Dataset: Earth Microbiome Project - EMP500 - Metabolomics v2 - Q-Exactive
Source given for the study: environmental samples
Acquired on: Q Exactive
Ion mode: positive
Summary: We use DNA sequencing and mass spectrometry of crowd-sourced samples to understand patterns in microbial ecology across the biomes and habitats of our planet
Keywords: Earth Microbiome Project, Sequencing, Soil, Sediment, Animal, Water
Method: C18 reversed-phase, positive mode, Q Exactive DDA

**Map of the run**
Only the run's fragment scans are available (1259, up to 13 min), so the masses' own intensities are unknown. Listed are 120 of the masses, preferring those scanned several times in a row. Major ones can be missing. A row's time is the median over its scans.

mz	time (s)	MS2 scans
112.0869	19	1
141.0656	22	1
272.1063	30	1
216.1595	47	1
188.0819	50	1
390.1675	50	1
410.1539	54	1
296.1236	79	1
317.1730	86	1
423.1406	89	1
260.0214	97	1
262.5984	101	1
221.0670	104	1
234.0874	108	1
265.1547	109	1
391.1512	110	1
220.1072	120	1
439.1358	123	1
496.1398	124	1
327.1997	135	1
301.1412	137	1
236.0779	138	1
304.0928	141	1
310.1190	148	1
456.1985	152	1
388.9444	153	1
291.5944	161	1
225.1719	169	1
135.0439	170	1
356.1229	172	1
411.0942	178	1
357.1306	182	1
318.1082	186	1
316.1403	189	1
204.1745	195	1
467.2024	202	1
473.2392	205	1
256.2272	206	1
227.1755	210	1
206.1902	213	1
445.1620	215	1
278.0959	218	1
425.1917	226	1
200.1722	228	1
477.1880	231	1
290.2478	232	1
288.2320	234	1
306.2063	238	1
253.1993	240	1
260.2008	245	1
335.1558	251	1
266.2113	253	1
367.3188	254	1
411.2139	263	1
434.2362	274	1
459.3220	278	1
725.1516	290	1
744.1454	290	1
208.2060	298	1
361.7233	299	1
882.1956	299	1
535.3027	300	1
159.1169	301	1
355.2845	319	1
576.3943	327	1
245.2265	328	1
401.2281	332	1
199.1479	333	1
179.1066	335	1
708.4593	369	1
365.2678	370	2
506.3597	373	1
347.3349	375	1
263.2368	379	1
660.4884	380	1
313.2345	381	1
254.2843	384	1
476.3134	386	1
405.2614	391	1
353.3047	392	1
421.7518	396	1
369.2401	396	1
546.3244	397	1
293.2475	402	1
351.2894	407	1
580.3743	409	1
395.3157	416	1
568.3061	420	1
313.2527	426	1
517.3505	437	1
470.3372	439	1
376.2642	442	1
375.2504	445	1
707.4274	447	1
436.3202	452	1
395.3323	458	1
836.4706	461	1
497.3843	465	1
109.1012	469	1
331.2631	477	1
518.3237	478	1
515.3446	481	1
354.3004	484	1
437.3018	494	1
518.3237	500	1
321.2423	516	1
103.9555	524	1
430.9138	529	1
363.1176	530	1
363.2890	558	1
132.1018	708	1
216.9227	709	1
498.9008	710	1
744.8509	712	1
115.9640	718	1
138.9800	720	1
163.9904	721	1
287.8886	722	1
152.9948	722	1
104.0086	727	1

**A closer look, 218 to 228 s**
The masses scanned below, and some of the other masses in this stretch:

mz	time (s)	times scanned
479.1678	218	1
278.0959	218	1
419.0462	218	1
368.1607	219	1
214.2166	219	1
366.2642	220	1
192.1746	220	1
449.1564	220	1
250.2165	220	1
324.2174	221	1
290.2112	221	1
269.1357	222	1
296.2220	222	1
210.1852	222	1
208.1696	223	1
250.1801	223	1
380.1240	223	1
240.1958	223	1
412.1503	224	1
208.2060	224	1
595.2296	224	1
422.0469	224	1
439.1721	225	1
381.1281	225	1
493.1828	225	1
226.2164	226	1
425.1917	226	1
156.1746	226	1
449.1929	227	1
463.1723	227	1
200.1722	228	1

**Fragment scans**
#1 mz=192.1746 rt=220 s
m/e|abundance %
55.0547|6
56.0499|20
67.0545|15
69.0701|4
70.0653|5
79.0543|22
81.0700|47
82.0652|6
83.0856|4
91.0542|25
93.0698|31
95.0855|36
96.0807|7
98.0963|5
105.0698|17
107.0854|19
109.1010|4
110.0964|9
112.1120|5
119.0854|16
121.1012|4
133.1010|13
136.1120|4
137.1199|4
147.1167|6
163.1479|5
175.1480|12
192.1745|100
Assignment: The ion is C13H22N+.
Peak assignments:
55.0547: C4H7+
56.0499: C3H6N+
67.0545: C5H7+
69.0701: C5H9+
70.0653: C4H8N+
79.0543: C6H7+
81.0700: C6H9+
82.0652: C5H8N+
83.0856: C6H11+
91.0542: C7H7+
93.0698: C7H9+
95.0855: C7H11+
96.0807: C6H10N+
98.0963: C6H12N+
105.0698: C8H9+
107.0854: C8H11+
109.1010: C8H13+
110.0964: C7H12N+
112.1120: C7H14N+
119.0854: C9H11+
121.1012: C9H13+
133.1010: C10H13+
136.1120: C9H14N+
147.1167: C11H15+
163.1479: C12H19+
175.1480: C13H19+
192.1745: C13H22N+ precursor

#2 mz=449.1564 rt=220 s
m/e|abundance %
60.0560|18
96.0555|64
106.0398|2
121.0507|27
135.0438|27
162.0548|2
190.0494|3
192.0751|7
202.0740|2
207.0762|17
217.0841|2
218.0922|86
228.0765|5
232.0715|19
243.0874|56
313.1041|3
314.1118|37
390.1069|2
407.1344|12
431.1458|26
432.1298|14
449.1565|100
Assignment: C22H21N6O5+; most likely C22H20N6O5 as [M+H]+. No structure assigned.
Peak assignments:
96.0555: C4H6N3+
121.0507: C5H5N4+
135.0438: C8H7O2+
207.0762: C10H11N2O3+
218.0922: C11H12N3O2+
228.0765: C12H10N3O2+
232.0715: C11H10N3O3+
243.0874: C12H11N4O2+
314.1118: C14H14N6O3+•
407.1344: C21H19N4O5+
431.1458: C22H19N6O4+
432.1298: C22H18N5O5+
449.1565: C22H21N6O5+ precursor

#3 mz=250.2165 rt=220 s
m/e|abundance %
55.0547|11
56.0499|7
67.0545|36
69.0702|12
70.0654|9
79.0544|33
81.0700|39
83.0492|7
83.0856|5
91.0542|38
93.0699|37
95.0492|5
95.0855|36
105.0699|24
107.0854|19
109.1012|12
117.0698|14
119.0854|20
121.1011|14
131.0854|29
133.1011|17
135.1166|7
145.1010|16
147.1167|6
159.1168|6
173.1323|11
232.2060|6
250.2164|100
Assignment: The ion is C16H28NO+.
Peak assignments:
55.0547: C4H7+
56.0499: C3H6N+
67.0545: C5H7+
69.0702: C5H9+
70.0654: C4H8N+
79.0544: C6H7+
81.0700: C6H9+
83.0492: C5H7O+
83.0856: C6H11+
91.0542: C7H7+
93.0699: C7H9+
95.0492: C6H7O+
95.0855: C7H11+
105.0699: C8H9+
107.0854: C8H11+
109.1012: C8H13+
117.0698: C9H9+
119.0854: C9H11+
121.1011: C9H13+
131.0854: C10H11+
133.1011: C10H13+
135.1166: C10H15+
147.1167: C11H15+
173.1323: C13H17+
232.2060: C16H26N+
250.2164: C16H28NO+ precursor

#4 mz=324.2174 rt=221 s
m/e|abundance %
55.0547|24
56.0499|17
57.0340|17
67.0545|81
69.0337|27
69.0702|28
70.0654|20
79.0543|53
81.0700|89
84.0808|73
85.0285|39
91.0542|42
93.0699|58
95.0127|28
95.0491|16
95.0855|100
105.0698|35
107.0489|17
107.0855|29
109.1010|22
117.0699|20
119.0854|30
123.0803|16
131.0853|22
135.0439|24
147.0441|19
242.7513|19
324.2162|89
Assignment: The ion is C18H30NO4+.
Peak assignments:
55.0547: C4H7+
56.0499: C3H6N+
57.0340: C3H5O+
67.0545: C5H7+
69.0337: C4H5O+
69.0702: C5H9+
70.0654: C4H8N+
79.0543: C6H7+
81.0700: C6H9+
84.0808: C5H10N+
85.0285: C4H5O2+
91.0542: C7H7+
93.0699: C7H9+
95.0127: C5H3O2+
95.0491: C6H7O+
95.0855: C7H11+
105.0698: C8H9+
107.0489: C7H7O+
107.0855: C8H11+
109.1010: C8H13+
117.0699: C9H9+
119.0854: C9H11+
123.0803: C8H11O+
131.0853: C10H11+
135.0439: C8H7O2+
147.0441: C9H7O2+
324.2162: C18H30NO4+ precursor

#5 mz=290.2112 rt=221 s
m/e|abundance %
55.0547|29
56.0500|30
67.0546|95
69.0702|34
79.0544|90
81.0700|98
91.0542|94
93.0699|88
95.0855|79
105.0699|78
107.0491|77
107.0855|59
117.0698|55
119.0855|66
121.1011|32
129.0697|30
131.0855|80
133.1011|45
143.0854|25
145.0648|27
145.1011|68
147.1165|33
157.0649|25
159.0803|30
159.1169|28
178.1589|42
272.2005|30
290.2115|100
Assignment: The ion is C18H28NO2+.
Peak assignments:
55.0547: C4H7+
56.0500: C3H6N+
67.0546: C5H7+
69.0702: C5H9+
79.0544: C6H7+
81.0700: C6H9+
91.0542: C7H7+
93.0699: C7H9+
95.0855: C7H11+
105.0699: C8H9+
107.0491: C7H7O+
107.0855: C8H11+
117.0698: C9H9+
119.0855: C9H11+
121.1011: C9H13+
129.0697: C10H9+
131.0855: C10H11+
133.1011: C10H13+
143.0854: C11H11+
145.0648: C10H9O+
145.1011: C11H13+
147.1165: C11H15+
157.0649: C11H9O+
159.0803: C11H11O+
159.1169: C12H15+
178.1589: C12H20N+
272.2005: C18H26NO+
290.2115: C18H28NO2+ precursor

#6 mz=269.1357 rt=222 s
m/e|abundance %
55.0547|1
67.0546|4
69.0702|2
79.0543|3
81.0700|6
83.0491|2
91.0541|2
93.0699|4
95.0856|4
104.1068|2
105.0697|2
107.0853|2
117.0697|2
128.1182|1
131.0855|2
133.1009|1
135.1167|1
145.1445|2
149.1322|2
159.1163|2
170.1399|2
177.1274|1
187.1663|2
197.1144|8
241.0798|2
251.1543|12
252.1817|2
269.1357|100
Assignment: Small ions: 170.1399 C7H16N5+, 159.1163 C12H15+, 145.1445 C6H17N4+, 133.1009 C10H13+, 131.0855 C10H11+, 128.1182 C6H14N3+, 117.0697 C9H9+, 107.0853 C8H11+, 105.0697 C8H9+, 104.1068 C5H14NO+, 95.0856 C7H11+, 93.0699 C7H9+, 91.0541 C7H7+, 83.0491 C5H7O+, 81.0700 C6H9+, 79.0543 C6H7+, 69.0702 C5H9+, 67.0546 C5H7+, 55.0547 C4H7+. Possible markers: 104.1068 (choline), 91.0541 (benzyl or tropylium). Formula: undetermined. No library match.

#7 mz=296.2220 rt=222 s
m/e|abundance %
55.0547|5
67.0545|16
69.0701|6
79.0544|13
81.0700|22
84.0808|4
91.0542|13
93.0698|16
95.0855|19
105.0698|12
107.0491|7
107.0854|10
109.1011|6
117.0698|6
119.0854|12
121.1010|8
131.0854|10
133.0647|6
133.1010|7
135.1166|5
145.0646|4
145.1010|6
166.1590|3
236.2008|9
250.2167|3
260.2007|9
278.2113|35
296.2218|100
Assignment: The ion is C17H30NO3+.
Peak assignments:
55.0547: C4H7+
67.0545: C5H7+
69.0701: C5H9+
79.0544: C6H7+
81.0700: C6H9+
84.0808: C5H10N+
91.0542: C7H7+
93.0698: C7H9+
95.0855: C7H11+
105.0698: C8H9+
107.0491: C7H7O+
107.0854: C8H11+
109.1011: C8H13+
117.0698: C9H9+
119.0854: C9H11+
121.1010: C9H13+
131.0854: C10H11+
133.0647: C9H9O+
133.1010: C10H13+
135.1166: C10H15+
145.0646: C10H9O+
145.1010: C11H13+
166.1590: C11H20N+
236.2008: C15H26NO+
250.2167: C16H28NO+
260.2007: C17H26NO+
278.2113: C17H28NO2+
296.2218: C17H30NO3+ precursor

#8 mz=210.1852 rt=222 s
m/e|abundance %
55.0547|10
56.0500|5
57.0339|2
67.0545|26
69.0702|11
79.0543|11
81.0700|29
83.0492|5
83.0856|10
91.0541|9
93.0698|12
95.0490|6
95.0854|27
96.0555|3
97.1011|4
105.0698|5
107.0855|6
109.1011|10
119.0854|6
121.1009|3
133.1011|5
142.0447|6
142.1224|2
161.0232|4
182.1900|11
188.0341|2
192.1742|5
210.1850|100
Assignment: C13H24NO+; most likely C13H23NO as [M+H]+. No structure assigned.
Peak assignments:
55.0547: C4H7+
56.0500: C3H6N+
57.0339: C3H5O+
67.0545: C5H7+
69.0702: C5H9+
79.0543: C6H7+
81.0700: C6H9+
83.0492: C5H7O+
83.0856: C6H11+
91.0541: C7H7+
93.0698: C7H9+
95.0490: C6H7O+
95.0854: C7H11+
97.1011: C7H13+
105.0698: C8H9+
107.0855: C8H11+
109.1011: C8H13+
121.1009: C9H13+
133.1011: C10H13+
142.1224: C8H16NO+
182.1900: C12H24N+
192.1742: C13H22N+
210.1850: C13H24NO+ precursor

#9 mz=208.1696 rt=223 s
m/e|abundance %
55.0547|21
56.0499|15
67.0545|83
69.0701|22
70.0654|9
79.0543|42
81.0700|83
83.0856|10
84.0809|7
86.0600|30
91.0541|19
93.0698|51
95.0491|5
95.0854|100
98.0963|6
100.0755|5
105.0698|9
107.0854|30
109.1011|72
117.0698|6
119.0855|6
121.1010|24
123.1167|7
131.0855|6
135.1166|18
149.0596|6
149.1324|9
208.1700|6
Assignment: The ion is C13H22NO+.
Peak assignments:
55.0547: C4H7+
56.0499: C3H6N+
67.0545: C5H7+
69.0701: C5H9+
70.0654: C4H8N+
79.0543: C6H7+
81.0700: C6H9+
83.0856: C6H11+
84.0809: C5H10N+
86.0600: C4H8NO+
91.0541: C7H7+
93.0698: C7H9+
95.0491: C6H7O+
95.0854: C7H11+
98.0963: C6H12N+
100.0755: C5H10NO+
105.0698: C8H9+
107.0854: C8H11+
109.1011: C8H13+
119.0855: C9H11+
121.1010: C9H13+
123.1167: C9H15+
131.0855: C10H11+
135.1166: C10H15+
149.1324: C11H17+
208.1700: C13H22NO+ precursor

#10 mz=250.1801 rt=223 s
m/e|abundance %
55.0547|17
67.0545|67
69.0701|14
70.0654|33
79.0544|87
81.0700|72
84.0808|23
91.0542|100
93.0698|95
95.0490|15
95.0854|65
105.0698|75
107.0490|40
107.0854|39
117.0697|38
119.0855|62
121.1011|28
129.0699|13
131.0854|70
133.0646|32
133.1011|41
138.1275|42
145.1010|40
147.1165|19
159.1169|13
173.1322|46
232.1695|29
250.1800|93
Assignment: The ion is C15H24NO2+.
Peak assignments:
55.0547: C4H7+
67.0545: C5H7+
69.0701: C5H9+
70.0654: C4H8N+
79.0544: C6H7+
81.0700: C6H9+
84.0808: C5H10N+
91.0542: C7H7+
93.0698: C7H9+
95.0490: C6H7O+
95.0854: C7H11+
105.0698: C8H9+
107.0490: C7H7O+
107.0854: C8H11+
117.0697: C9H9+
119.0855: C9H11+
121.1011: C9H13+
129.0699: C10H9+
131.0854: C10H11+
133.0646: C9H9O+
133.1011: C10H13+
138.1275: C9H16N+
145.1010: C11H13+
147.1165: C11H15+
159.1169: C12H15+
173.1322: C13H17+
232.1695: C15H22NO+
250.1800: C15H24NO2+ precursor

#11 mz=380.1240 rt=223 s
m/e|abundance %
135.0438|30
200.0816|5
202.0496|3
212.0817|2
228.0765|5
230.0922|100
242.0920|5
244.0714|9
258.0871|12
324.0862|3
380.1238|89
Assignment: C20H18N3O5+; most likely C20H17N3O5 as [M+H]+. No structure assigned.
Peak assignments:
135.0438: C8H7O2+
200.0816: C11H10N3O+
228.0765: C12H10N3O2+
230.0922: C12H12N3O2+
242.0920: C13H12N3O2+
244.0714: C12H10N3O3+
258.0871: C13H12N3O3+
380.1238: C20H18N3O5+ precursor

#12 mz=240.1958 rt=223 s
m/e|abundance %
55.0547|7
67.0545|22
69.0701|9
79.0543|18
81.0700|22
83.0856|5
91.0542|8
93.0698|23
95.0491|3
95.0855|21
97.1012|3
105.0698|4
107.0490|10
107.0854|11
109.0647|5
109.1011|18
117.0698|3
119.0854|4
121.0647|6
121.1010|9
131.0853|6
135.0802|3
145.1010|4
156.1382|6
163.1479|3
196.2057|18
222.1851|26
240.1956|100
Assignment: The ion is C14H26NO2+.
Peak assignments:
55.0547: C4H7+
67.0545: C5H7+
69.0701: C5H9+
79.0543: C6H7+
81.0700: C6H9+
83.0856: C6H11+
91.0542: C7H7+
93.0698: C7H9+
95.0491: C6H7O+
95.0855: C7H11+
97.1012: C7H13+
105.0698: C8H9+
107.0490: C7H7O+
107.0854: C8H11+
109.0647: C7H9O+
109.1011: C8H13+
117.0698: C9H9+
119.0854: C9H11+
121.0647: C8H9O+
121.1010: C9H13+
131.0853: C10H11+
145.1010: C11H13+
156.1382: C9H18NO+
163.1479: C12H19+
196.2057: C13H26N+
222.1851: C14H24NO+
240.1956: C14H26NO2+ precursor

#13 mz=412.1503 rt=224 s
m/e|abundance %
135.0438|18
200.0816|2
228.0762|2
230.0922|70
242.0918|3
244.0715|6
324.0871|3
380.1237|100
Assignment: Formula only (level 4): C21H21N3O6, [M+H]+.
Peak assignments:
135.0438: C8H7O2+
230.0922: C12H12N3O2+
244.0715: C12H10N3O3+
380.1237: C20H18N3O5+

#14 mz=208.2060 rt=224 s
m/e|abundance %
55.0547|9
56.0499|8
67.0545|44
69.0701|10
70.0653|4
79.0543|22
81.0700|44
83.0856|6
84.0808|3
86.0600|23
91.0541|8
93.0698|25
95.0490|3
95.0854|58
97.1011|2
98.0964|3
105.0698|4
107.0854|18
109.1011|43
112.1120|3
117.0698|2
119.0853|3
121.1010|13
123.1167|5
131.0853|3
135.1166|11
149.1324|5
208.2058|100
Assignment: The ion is C14H26N+.
Peak assignments:
55.0547: C4H7+
56.0499: C3H6N+
67.0545: C5H7+
69.0701: C5H9+
70.0653: C4H8N+
79.0543: C6H7+
81.0700: C6H9+
83.0856: C6H11+
84.0808: C5H10N+
91.0541: C7H7+
93.0698: C7H9+
95.0854: C7H11+
97.1011: C7H13+
98.0964: C6H12N+
105.0698: C8H9+
107.0854: C8H11+
109.1011: C8H13+
112.1120: C7H14N+
121.1010: C9H13+
123.1167: C9H15+
135.1166: C10H15+
149.1324: C11H17+
208.2058: C14H26N+ precursor

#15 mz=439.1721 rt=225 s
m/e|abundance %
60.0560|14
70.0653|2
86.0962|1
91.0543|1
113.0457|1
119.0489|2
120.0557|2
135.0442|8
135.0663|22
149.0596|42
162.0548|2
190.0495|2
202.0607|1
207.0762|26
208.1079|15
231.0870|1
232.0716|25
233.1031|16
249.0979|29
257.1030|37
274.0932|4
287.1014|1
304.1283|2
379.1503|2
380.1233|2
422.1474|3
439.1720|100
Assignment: Tentative composition C21H23N6O5+.
Peak assignments:
70.0653: C4H8N+
135.0442: C8H7O2+
135.0663: C6H7N4+
149.0596: C9H9O2+
190.0495: C10H8NO3+
207.0762: C10H11N2O3+
208.1079: C10H14N3O2+
232.0716: C11H10N3O3+
233.1031: C11H13N4O2+
249.0979: C11H13N4O3+
257.1030: C13H13N4O2+
274.0932: C12H12N5O3+
304.1283: C15H18N3O4+
379.1503: C19H19N6O3+
380.1233: C20H18N3O5+
439.1720: C21H23N6O5+ precursor

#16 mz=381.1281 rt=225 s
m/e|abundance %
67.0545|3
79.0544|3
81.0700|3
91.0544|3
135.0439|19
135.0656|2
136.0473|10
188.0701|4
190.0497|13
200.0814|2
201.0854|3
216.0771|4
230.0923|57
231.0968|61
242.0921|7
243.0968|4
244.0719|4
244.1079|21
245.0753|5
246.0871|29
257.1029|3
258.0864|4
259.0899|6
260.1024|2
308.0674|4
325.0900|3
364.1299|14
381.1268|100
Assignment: Small ions: 91.0544 C7H7+, 79.0544 C6H7+. Formula: undetermined. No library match.

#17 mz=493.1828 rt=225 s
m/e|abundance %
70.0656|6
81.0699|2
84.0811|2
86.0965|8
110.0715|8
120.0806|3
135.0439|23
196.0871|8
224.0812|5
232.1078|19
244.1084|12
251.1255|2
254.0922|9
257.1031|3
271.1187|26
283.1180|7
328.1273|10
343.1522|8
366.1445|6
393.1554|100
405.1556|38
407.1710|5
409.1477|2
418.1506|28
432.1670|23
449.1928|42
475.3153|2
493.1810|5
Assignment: Losses from the precursor: CO2 to 449.1928, C2H5NO2 to 418.1506. Small ions: 110.0715 C5H8N3+, 86.0965 C5H12N+, 70.0656 C4H8N+. Candidate ion formulas, none certain: C24H25N6O6+, score 0.19. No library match.

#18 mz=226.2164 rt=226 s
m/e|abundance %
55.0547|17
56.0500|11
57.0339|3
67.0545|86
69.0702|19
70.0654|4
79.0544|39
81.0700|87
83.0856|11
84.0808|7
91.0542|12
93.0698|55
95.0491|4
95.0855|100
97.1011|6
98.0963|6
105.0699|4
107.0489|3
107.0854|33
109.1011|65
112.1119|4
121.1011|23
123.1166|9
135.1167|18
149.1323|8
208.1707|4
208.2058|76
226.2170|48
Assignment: C14H28NO+; most likely C14H27NO as [M+H]+. No structure assigned.
Peak assignments:
55.0547: C4H7+
56.0500: C3H6N+
67.0545: C5H7+
69.0702: C5H9+
70.0654: C4H8N+
79.0544: C6H7+
81.0700: C6H9+
83.0856: C6H11+
84.0808: C5H10N+
91.0542: C7H7+
93.0698: C7H9+
95.0491: C6H7O+
95.0855: C7H11+
97.1011: C7H13+
98.0963: C6H12N+
105.0699: C8H9+
107.0854: C8H11+
109.1011: C8H13+
121.1011: C9H13+
123.1166: C9H15+
149.1323: C11H17+
208.2058: C14H26N+
226.2170: C14H28NO+ precursor

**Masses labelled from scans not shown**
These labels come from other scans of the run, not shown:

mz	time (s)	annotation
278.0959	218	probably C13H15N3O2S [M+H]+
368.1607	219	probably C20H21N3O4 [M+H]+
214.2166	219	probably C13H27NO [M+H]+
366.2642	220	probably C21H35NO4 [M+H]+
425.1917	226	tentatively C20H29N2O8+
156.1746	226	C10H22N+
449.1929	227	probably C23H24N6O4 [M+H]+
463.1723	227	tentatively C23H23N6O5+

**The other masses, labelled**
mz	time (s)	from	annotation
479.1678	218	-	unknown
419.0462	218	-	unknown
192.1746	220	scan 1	C13H22N+
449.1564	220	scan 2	probably C22H20N6O5 [M+H]+
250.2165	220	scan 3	C16H28NO+
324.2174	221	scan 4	C18H30NO4+
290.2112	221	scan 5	C18H28NO2+
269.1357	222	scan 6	unknown
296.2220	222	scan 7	C17H30NO3+
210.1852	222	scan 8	probably C13H23NO [M+H]+
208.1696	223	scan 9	C13H22NO+
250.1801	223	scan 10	C15H24NO2+
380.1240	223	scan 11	probably C20H17N3O5 [M+H]+
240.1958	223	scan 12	C14H26NO2+
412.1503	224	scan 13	probably C21H21N3O6 [M+H]+
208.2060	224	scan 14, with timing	probably [M+H-H2O]+ of the molecule that gives 226.2164 (C14H27NO)
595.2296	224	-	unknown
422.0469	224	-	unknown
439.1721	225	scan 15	tentatively C21H23N6O5+
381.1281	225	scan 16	unknown
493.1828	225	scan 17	unknown
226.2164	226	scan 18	probably C14H27NO [M+H]+
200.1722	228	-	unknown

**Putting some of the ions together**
- At 226 s, 2 masses probably come from one molecule, C14H27NO: 226.2164 [M+H]+ and 208.2060 [M+H-H2O]+.